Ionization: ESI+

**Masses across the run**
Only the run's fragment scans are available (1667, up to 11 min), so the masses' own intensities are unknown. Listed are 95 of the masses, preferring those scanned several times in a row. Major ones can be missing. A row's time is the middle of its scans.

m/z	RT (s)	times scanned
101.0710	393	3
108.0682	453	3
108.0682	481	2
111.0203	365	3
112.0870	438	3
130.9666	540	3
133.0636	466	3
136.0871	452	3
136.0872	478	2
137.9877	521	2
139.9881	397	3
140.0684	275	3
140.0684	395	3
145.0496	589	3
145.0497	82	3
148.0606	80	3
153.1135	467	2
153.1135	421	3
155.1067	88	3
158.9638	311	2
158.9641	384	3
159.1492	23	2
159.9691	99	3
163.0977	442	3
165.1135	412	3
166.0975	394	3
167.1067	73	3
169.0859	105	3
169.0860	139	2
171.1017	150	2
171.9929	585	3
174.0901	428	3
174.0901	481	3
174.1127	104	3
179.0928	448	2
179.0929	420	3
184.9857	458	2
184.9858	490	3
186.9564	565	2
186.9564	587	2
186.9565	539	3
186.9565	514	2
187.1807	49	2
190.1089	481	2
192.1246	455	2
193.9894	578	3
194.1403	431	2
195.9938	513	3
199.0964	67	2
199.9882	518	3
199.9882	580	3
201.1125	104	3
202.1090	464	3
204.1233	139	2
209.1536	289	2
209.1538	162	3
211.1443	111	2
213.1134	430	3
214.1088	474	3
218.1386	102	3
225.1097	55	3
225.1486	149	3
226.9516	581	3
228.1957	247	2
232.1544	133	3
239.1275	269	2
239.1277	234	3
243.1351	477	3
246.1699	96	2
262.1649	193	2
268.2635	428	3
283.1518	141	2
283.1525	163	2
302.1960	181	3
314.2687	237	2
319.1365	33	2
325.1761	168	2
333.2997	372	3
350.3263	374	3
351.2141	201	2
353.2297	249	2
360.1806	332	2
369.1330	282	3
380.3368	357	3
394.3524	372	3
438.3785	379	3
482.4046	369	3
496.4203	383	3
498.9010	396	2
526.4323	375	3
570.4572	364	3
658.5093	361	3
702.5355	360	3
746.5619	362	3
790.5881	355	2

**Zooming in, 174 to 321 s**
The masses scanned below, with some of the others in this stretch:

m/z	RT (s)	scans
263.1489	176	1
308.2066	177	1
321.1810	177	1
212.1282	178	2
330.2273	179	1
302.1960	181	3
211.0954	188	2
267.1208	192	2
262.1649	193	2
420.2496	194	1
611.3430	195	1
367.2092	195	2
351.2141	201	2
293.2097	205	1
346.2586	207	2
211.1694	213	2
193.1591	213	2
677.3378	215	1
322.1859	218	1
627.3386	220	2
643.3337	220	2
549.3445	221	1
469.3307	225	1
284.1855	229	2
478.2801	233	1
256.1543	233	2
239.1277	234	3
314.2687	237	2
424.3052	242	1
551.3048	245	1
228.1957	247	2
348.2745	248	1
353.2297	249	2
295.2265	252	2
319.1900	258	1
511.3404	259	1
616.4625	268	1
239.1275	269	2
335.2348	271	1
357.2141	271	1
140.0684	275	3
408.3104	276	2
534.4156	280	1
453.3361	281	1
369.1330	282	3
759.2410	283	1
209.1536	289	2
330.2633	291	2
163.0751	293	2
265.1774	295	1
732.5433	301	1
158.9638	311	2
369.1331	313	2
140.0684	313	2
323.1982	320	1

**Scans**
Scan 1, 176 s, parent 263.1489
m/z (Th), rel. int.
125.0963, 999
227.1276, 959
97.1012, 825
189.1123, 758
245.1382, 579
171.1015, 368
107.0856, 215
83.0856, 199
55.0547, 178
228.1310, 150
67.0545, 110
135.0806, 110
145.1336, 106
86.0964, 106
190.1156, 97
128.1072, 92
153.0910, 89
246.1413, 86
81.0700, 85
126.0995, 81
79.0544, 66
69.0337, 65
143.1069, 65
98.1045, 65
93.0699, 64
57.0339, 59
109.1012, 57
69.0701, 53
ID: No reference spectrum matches. No formula scored well. Mass differences fit H2O to 245.1382, 2 H2O to 227.1276, C6H12O6 to 83.0856. Fragments with one fitting formula: 171.1015 C9H15O3+, 145.1336 C7H17N2O+, 143.1069 C8H15O2+, 128.1072 C7H14NO+, 125.0963 C8H13O+, 109.1012 C8H13+, 97.1012 C7H13+, 86.0964 C5H12N+, 83.0856 C6H11+, 81.0700 C6H9+, 69.0701 C5H9+, 69.0337 C4H5O+, 67.0545 C5H7+, 57.0339 C3H5O+, 55.0547 C4H7+.

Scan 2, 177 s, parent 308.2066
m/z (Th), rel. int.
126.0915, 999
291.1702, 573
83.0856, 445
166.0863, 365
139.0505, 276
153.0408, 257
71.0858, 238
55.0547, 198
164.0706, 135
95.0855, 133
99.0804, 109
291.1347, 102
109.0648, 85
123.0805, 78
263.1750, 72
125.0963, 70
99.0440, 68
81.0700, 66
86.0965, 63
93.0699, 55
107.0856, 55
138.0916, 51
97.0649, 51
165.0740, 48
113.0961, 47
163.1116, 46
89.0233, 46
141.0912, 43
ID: Ion formula probably C14H30NO6+. This scan alone may not settle the call.
Peak formulas, by exact mass: 55.0547: C4H7+; 71.0858: C5H11+; 81.0700: C6H9+; 83.0856: C6H11+; 86.0965: C5H12N+; 89.0233: C3H5O3+; 93.0699: C7H9+; 95.0855: C7H11+; 97.0649: C6H9O+; 99.0440: C5H7O2+; 99.0804: C6H11O+; 107.0856: C8H11+; 109.0648: C7H9O+; 113.0961: C7H13O+; 123.0805: C8H11O+; 125.0963: C8H13O+; 126.0915: C7H12NO+; 138.0916: C8H12NO+; 141.0912: C8H13O2+; 163.1116: C11H15O+; 164.0706: C9H10NO2+; 166.0863: C9H12NO2+

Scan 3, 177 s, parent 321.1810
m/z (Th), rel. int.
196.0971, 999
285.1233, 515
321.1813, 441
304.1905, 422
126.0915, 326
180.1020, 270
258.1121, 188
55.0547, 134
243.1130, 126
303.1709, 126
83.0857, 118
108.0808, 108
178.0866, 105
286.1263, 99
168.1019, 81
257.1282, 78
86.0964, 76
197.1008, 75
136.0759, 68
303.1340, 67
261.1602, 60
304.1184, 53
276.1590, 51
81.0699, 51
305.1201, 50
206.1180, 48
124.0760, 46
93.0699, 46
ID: Ion formula probably C17H25N2O4+. This scan alone may not settle the call.
Peak formulas, by exact mass: 55.0547: C4H7+; 81.0699: C6H9+; 83.0857: C6H11+; 86.0964: C5H12N+; 93.0699: C7H9+; 108.0808: C7H10N+; 124.0760: C7H10NO+; 126.0915: C7H12NO+; 136.0759: C8H10NO+; 168.1019: C9H14NO2+; 178.0866: C10H12NO2+; 180.1020: C10H14NO2+; 196.0971: C10H14NO3+; 206.1180: C12H16NO2+; 243.1130: C14H15N2O2+; 257.1282: C15H17N2O2+; 258.1121: C15H16NO3+; 261.1602: C15H21N2O2+ (loss of C2H4O2); 276.1590: C16H22NO3+ (loss of CH3NO); 303.1709: C17H23N2O3+ (loss of H2O); 321.1813: C17H25N2O4+ (precursor)

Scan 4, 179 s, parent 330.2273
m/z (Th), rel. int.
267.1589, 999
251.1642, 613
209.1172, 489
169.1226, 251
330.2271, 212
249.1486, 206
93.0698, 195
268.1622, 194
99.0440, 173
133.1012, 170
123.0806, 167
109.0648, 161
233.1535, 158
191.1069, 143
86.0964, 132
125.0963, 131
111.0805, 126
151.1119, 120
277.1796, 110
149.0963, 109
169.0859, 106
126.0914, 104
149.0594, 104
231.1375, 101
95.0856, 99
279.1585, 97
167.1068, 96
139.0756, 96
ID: C17H32NO5+; most likely C17H28O5 as [M+NH4]+. No structure assigned.
Chance of each structure for C17H28O5 [M+NH4]+: Arteether, CCOC1OC2OC3(C)CCC4C(C)CCC(C1C)C24OO3 (0.22); not listed (0.78)
Peak formulas, by exact mass: 93.0698: C7H9+; 95.0856: C7H11+; 99.0440: C5H7O2+; 109.0648: C7H9O+; 111.0805: C7H11O+; 123.0806: C8H11O+; 125.0963: C8H13O+; 133.1012: C10H13+; 139.0756: C8H11O2+; 149.0594: C9H9O2+; 149.0963: C10H13O+; 151.1119: C10H15O+; 167.1068: C10H15O2+; 169.0859: C9H13O3+; 169.1226: C10H17O2+; 231.1375: C15H19O2+; 233.1535: C15H21O2+; 249.1486: C15H21O3+; 251.1642: C15H23O3+; 267.1589: C15H23O4+; 277.1796: C17H25O3+ (loss of 2 H2O + NH3); 330.2271: C17H32NO5+ (precursor)

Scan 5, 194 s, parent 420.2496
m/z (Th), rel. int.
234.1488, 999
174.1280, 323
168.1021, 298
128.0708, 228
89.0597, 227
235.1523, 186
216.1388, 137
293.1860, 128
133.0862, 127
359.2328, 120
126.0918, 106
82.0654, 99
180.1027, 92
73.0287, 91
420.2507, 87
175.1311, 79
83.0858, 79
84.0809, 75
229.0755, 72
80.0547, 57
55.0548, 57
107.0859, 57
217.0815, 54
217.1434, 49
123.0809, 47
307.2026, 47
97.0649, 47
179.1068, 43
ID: Ion formula probably C22H34N3O5+.
Peak formulas, by exact mass: 55.0548: C4H7+; 73.0287: C3H5O2+; 82.0654: C5H8N+; 83.0858: C6H11+; 84.0809: C5H10N+; 97.0649: C6H9O+; 107.0859: C8H11+; 123.0809: C8H11O+; 126.0918: C7H12NO+; 128.0708: C6H10NO2+; 168.1021: C9H14NO2+; 174.1280: C12H16N+; 179.1068: C11H15O2+; 180.1027: C10H14NO2+; 216.1388: C14H18NO+; 217.0815: C8H13N2O5+; 229.0755: C16H9N2+; 234.1488: C14H20NO2+; 293.1860: C16H25N2O3+; 307.2026: C17H27N2O3+; 359.2328: C21H31N2O3+ (loss of CH3NO2); 420.2507: C22H34N3O5+ (precursor)

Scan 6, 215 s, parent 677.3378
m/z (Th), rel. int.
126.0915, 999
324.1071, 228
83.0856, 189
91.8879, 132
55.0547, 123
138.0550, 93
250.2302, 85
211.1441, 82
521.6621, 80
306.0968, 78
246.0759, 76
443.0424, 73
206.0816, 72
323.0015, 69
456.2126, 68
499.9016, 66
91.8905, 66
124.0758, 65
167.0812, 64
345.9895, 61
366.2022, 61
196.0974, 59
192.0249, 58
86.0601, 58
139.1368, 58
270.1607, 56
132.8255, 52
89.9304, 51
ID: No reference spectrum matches. No formula scored well. Fragments with one fitting formula: 167.0812 C8H11N2O2+, 138.0550 C7H8NO2+, 126.0915 C7H12NO+, 124.0758 C7H10NO+, 86.0601 C4H8NO+, 83.0856 C6H11+, 55.0547 C4H7+.

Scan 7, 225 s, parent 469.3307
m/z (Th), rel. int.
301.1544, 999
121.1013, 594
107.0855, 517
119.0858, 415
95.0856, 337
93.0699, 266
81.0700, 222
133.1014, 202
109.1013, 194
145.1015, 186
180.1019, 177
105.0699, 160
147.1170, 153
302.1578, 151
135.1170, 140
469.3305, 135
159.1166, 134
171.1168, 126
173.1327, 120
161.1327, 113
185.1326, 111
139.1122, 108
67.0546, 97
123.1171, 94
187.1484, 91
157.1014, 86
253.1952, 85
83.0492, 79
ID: Ion formula C30H45O4+; adduct and structure open.
Peak formulas, by exact mass: 67.0546: C5H7+; 81.0700: C6H9+; 83.0492: C5H7O+; 93.0699: C7H9+; 95.0856: C7H11+; 105.0699: C8H9+; 107.0855: C8H11+; 109.1013: C8H13+; 119.0858: C9H11+; 121.1013: C9H13+; 123.1171: C9H15+; 133.1014: C10H13+; 135.1170: C10H15+; 139.1122: C9H15O+; 145.1015: C11H13+; 147.1170: C11H15+; 157.1014: C12H13+; 159.1166: C12H15+; 161.1327: C12H17+; 171.1168: C13H15+; 173.1327: C13H17+; 185.1326: C14H17+; 187.1484: C14H19+; 253.1952: C19H25+; 469.3305: C30H45O4+ (precursor)

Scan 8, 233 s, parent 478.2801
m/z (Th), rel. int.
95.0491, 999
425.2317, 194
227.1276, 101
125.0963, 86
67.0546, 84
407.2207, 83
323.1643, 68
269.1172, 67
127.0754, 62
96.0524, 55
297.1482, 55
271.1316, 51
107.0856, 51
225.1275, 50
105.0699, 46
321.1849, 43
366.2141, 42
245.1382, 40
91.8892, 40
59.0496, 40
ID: Ion formula probably C26H40NO7+.
Peak formulas, by exact mass: 59.0496: C3H7O+; 67.0546: C5H7+; 95.0491: C6H7O+; 105.0699: C8H9+; 107.0856: C8H11+; 125.0963: C8H13O+; 127.0754: C7H11O2+; 225.1275: C16H17O+; 227.1276: C12H19O4+; 245.1382: C12H21O5+; 407.2207: C26H31O4+; 425.2317: C26H33O5+ (loss of 2 H2O + NH3)

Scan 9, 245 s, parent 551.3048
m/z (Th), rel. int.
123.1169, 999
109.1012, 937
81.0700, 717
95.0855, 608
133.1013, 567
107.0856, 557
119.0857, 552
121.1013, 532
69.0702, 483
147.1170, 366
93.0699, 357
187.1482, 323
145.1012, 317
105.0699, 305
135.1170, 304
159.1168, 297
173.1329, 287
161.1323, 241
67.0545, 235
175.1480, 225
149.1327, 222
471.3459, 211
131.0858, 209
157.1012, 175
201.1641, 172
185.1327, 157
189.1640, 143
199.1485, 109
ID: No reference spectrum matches. Tentative formulas, best first: C26H47O12+ 0.33. Fragments with one fitting formula: 173.1329 C13H17+, 161.1323 C12H17+, 159.1168 C12H15+, 157.1012 C12H13+, 149.1327 C11H17+, 147.1170 C11H15+, 145.1012 C11H13+, 135.1170 C10H15+, 133.1013 C10H13+, 131.0858 C10H11+, 123.1169 C9H15+, 121.1013 C9H13+, 119.0857 C9H11+, 109.1012 C8H13+, 107.0856 C8H11+, 105.0699 C8H9+, 95.0855 C7H11+, 93.0699 C7H9+, 81.0700 C6H9+, 69.0702 C5H9+, 67.0545 C5H7+.

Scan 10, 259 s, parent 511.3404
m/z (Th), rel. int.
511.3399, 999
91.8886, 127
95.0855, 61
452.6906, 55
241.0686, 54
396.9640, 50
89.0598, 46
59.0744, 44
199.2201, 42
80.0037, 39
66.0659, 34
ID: Ion formula C30H48NaO5+; adduct and structure open. Another ion of the same compound would help confirm this.

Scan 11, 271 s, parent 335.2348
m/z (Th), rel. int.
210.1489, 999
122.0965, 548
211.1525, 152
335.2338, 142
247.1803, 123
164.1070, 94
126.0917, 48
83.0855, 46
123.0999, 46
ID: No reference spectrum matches. No formula scored well. Fragments with one fitting formula: 164.1070 C10H14NO+, 122.0965 C8H12N+.

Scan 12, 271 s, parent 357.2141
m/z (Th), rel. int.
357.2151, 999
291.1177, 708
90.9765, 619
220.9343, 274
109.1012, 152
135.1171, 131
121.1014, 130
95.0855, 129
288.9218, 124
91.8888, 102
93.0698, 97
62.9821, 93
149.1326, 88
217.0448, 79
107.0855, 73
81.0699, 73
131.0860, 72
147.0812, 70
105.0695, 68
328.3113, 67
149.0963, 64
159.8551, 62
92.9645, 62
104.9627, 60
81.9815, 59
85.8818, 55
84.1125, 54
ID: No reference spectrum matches. No formula scored well. Fragments with one fitting formula: 149.1326 C11H17+, 149.0963 C10H13O+, 135.1171 C10H15+, 131.0860 C10H11+, 121.1014 C9H13+, 109.1012 C8H13+, 107.0855 C8H11+, 105.0695 C8H9+, 95.0855 C7H11+, 93.0698 C7H9+, 81.0699 C6H9+.

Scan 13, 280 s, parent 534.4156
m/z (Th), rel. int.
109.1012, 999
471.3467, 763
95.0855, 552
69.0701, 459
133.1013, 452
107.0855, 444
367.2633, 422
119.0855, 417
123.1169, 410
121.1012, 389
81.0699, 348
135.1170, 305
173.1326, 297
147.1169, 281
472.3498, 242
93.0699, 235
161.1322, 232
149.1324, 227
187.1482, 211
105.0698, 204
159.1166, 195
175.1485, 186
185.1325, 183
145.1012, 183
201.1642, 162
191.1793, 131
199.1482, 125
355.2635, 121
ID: Ion formula probably C32H56NO5+.
Peak formulas, by exact mass: 69.0701: C5H9+; 81.0699: C6H9+; 93.0699: C7H9+; 95.0855: C7H11+; 105.0698: C8H9+; 107.0855: C8H11+; 109.1012: C8H13+; 119.0855: C9H11+; 121.1012: C9H13+; 123.1169: C9H15+; 133.1013: C10H13+; 135.1170: C10H15+; 145.1012: C11H13+; 147.1169: C11H15+; 149.1324: C11H17+; 159.1166: C12H15+; 161.1322: C12H17+; 173.1326: C13H17+; 175.1485: C13H19+; 185.1325: C14H17+; 187.1482: C14H19+; 191.1793: C14H23+; 199.1482: C15H19+; 201.1642: C15H21+; 471.3467: C30H47O4+

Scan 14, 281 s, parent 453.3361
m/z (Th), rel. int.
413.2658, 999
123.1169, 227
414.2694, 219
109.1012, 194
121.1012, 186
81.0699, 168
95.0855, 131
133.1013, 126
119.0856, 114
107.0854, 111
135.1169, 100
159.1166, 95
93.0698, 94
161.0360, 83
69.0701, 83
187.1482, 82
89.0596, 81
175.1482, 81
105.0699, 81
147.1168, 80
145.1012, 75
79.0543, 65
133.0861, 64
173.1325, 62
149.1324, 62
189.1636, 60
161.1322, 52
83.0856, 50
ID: Ion formula C30H45O3+; adduct and structure open.
Peak formulas, by exact mass: 69.0701: C5H9+; 79.0543: C6H7+; 81.0699: C6H9+; 83.0856: C6H11+; 93.0698: C7H9+; 95.0855: C7H11+; 105.0699: C8H9+; 107.0854: C8H11+; 109.1012: C8H13+; 119.0856: C9H11+; 121.1012: C9H13+; 123.1169: C9H15+; 133.1013: C10H13+; 135.1169: C10H15+; 145.1012: C11H13+; 147.1168: C11H15+; 149.1324: C11H17+; 159.1166: C12H15+; 161.1322: C12H17+; 173.1325: C13H17+; 175.1482: C13H19+; 187.1482: C14H19+; 189.1636: C14H21+

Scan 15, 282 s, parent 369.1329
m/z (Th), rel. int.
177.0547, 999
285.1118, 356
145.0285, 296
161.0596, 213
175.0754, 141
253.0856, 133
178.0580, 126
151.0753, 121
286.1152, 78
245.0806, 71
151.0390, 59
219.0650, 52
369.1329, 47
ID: Putatively curcumin (C21H20O6, [M+H]+): C(=CC(=O)CC(=O)C=Cc1ccc(O)c(OC)c1)c1ccc(O)c(OC)c1 Ambiguous: COc1cc(C=CC(=O)C=C(O)C=Cc2ccc(O)c(OC)c2)ccc1O fits too. (Diarylheptanoids).
Peak formulas, by exact mass: 145.0285: C9H5O2+; 151.0390: C8H7O3+; 151.0753: C9H11O2+; 161.0596: C10H9O2+; 175.0754: C11H11O2+; 177.0547: C10H9O3+; 219.0650: C12H11O4+; 245.0806: C14H13O4+; 253.0856: C16H13O3+; 285.1118: C17H17O4+ (loss of C4H4O2); 369.1329: C21H21O6+ (precursor)

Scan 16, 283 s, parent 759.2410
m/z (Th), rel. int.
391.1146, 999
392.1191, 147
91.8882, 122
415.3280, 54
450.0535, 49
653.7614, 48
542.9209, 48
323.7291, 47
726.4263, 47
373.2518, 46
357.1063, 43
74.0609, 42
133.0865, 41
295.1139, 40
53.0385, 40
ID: Comes out with scan 15, and together they fit one molecule, C21H20O6, as [M+H]+ there and [2M+Na]+ here. That would make the ion C42H40NaO12+.
Peak formulas, by exact mass: 53.0385: C4H5+; 373.2518: C27H33O+; 391.1146: C21H20NaO6+

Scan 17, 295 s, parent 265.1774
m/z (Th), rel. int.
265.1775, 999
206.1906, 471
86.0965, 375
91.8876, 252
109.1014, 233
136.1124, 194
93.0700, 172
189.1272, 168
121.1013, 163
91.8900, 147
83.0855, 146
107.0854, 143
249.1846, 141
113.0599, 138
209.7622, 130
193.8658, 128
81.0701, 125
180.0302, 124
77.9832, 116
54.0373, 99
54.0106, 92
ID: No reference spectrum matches. No formula scored well. Fragments with one fitting formula: 113.0599 C6H9O2+, 109.1014 C8H13+, 86.0965 C5H12N+, 83.0855 C6H11+, 81.0701 C6H9+. Commonly read as 86.0965 (leucine or isoleucine immonium), though other structures fit.

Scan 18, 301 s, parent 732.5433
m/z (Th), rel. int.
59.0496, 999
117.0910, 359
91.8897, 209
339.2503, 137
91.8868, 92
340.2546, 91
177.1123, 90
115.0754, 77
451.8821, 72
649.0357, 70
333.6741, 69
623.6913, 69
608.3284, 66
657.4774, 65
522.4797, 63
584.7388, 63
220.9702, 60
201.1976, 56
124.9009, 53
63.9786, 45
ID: Tentatively PPG (12), CC(O)COC(C)COC(C)COC(C)COC(C)COC(C)COC(C)COC(C)COC(C)COC(C)COC(C)COC(C)CO (C36H74O13, [M+NH4]+). This scan alone may not settle the call.
Chance of each structure for C36H74O13 [M+NH4]+: PPG (12), CC(O)COC(C)COC(C)COC(C)COC(C)COC(C)COC(C)COC(C)COC(C)COC(C)COC(C)COC(C)CO (0.60); not listed (0.40)
Peak formulas, by exact mass: 59.0496: C3H7O+; 115.0754: C6H11O2+; 117.0910: C6H13O2+; 177.1123: C8H17O4+; 657.4774: C33H69O12+ (loss of C3H9NO)

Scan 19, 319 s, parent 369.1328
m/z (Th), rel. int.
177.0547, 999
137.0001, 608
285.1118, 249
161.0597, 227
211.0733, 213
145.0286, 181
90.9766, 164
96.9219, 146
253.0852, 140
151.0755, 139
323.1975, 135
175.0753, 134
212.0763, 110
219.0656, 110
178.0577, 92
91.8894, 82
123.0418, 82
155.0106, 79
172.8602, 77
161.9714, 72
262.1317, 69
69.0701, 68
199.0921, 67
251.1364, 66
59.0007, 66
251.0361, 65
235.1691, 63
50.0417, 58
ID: [M+H]+ of C21H20O6; a weak lead is curcumin, COc1cc(C=CC(=O)CC(=O)C=Cc2ccc(O)c(OC)c2)ccc1O or something close to it.
Chance of each structure for C21H20O6 [M+H]+: curcumin, COc1cc(C=CC(=O)CC(=O)C=Cc2ccc(O)c(OC)c2)ccc1O (0.07); COc1ccc(C=CC(=O)CC(=O)C=Cc2ccc(O)c(OC)c2)cc1O (0.03); COc1ccc(C=CC(=O)CC(=O)C=Cc2cccc(O)c2OC)cc1O (0.03); 1,7-bis(3-hydroxy-4-methoxyphenyl)hepta-1,6-diene-3,5-dione, COc1ccc(C=CC(=O)CC(=O)C=Cc2ccc(OC)c(O)c2)cc1O (0.03); not listed (0.84)
Peak formulas, by exact mass: 69.0701: C5H9+; 145.0286: C9H5O2+; 151.0755: C9H11O2+; 161.0597: C10H9O2+; 175.0753: C11H11O2+; 177.0547: C10H9O3+; 219.0656: C12H11O4+; 253.0852: C16H13O3+; 285.1118: C17H17O4+ (loss of C4H4O2)

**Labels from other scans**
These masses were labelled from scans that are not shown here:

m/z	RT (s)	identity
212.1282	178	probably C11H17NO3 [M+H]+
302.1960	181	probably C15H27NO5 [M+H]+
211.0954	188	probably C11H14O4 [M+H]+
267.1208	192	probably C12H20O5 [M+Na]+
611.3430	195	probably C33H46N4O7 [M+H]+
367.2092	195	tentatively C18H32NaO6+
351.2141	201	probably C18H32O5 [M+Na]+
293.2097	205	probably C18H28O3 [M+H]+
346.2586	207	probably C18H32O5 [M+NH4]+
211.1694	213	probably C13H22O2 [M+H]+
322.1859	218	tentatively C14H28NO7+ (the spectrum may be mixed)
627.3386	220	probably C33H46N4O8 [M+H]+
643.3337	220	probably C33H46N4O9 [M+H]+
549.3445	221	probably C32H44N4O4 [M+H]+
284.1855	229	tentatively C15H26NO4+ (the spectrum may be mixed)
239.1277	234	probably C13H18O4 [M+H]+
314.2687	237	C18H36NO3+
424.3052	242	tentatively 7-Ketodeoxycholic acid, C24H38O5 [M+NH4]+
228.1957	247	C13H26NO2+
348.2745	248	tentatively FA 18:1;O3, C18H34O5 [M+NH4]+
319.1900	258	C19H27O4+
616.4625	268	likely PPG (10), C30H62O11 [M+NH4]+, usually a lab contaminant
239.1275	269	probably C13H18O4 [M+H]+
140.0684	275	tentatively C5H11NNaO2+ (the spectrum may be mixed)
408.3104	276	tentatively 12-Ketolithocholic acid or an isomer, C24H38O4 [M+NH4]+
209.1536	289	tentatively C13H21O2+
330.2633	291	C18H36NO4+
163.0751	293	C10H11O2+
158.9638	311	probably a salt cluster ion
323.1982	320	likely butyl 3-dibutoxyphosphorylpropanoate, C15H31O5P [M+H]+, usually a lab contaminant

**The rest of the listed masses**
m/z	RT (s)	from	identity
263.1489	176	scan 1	not assigned
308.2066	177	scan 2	tentatively C14H30NO6+
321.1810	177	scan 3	tentatively C17H25N2O4+
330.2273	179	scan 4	probably C17H28O5 [M+NH4]+
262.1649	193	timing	probably [M+NH4]+ of the molecule that gives 267.1208 (C12H20O5)
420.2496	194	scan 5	tentatively C22H34N3O5+
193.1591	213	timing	probably [M+H-H2O]+ of the molecule that gives 211.1694 (C13H22O2)
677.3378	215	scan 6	not assigned
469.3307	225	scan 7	C30H45O4+
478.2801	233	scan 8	tentatively C26H40NO7+
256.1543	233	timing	probably [M+NH4]+ of the molecule that gives 239.1277 (C13H18O4)
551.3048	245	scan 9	not assigned
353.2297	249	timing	probably [M+Na]+ of the molecule that gives 348.2745 (tentatively FA 18:1;O3)
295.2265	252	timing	probably [M+H-2H2O]+ of the molecule that gives 348.2745 (tentatively FA 18:1;O3)
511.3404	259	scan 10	probably C30H48NaO5+
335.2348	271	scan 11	not assigned
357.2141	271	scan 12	not assigned
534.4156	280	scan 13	tentatively C32H56NO5+
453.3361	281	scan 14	C30H45O3+
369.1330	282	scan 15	putatively curcumin or an isomer, C21H20O6 [M+H]+
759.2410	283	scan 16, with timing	probably [2M+Na]+ of the molecule that gives 369.1330 (putatively curcumin or an isomer)
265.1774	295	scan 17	not assigned
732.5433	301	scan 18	tentatively PPG (12), C36H74O13 [M+NH4]+, usually a lab contaminant
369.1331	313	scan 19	tentatively curcumin or an isomer, C21H20O6 [M+H]+
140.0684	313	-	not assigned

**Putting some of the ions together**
- At 192 s, 2 masses probably come from one molecule, C12H20O5: 267.1208 [M+Na]+ and 262.1649 [M+NH4]+.
- At 213 s, 2 masses probably come from one molecule, C13H22O2: 211.1694 [M+H]+ and 193.1591 [M+H-H2O]+.
- At 234 s, 2 masses probably come from one molecule, C13H18O4: 239.1277 [M+H]+ and 256.1543 [M+NH4]+.
- At 248 s, 3 masses probably come from one molecule, tentatively FA 18:1;O3 (C18H34O5): 348.2745 [M+NH4]+, 353.2297 [M+Na]+ and 295.2265 [M+H-2H2O]+.
- At 282 s, 2 masses probably come from one molecule, putatively curcumin or an isomer (C21H20O6): 369.1330 [M+H]+ and 759.2410 [2M+Na]+.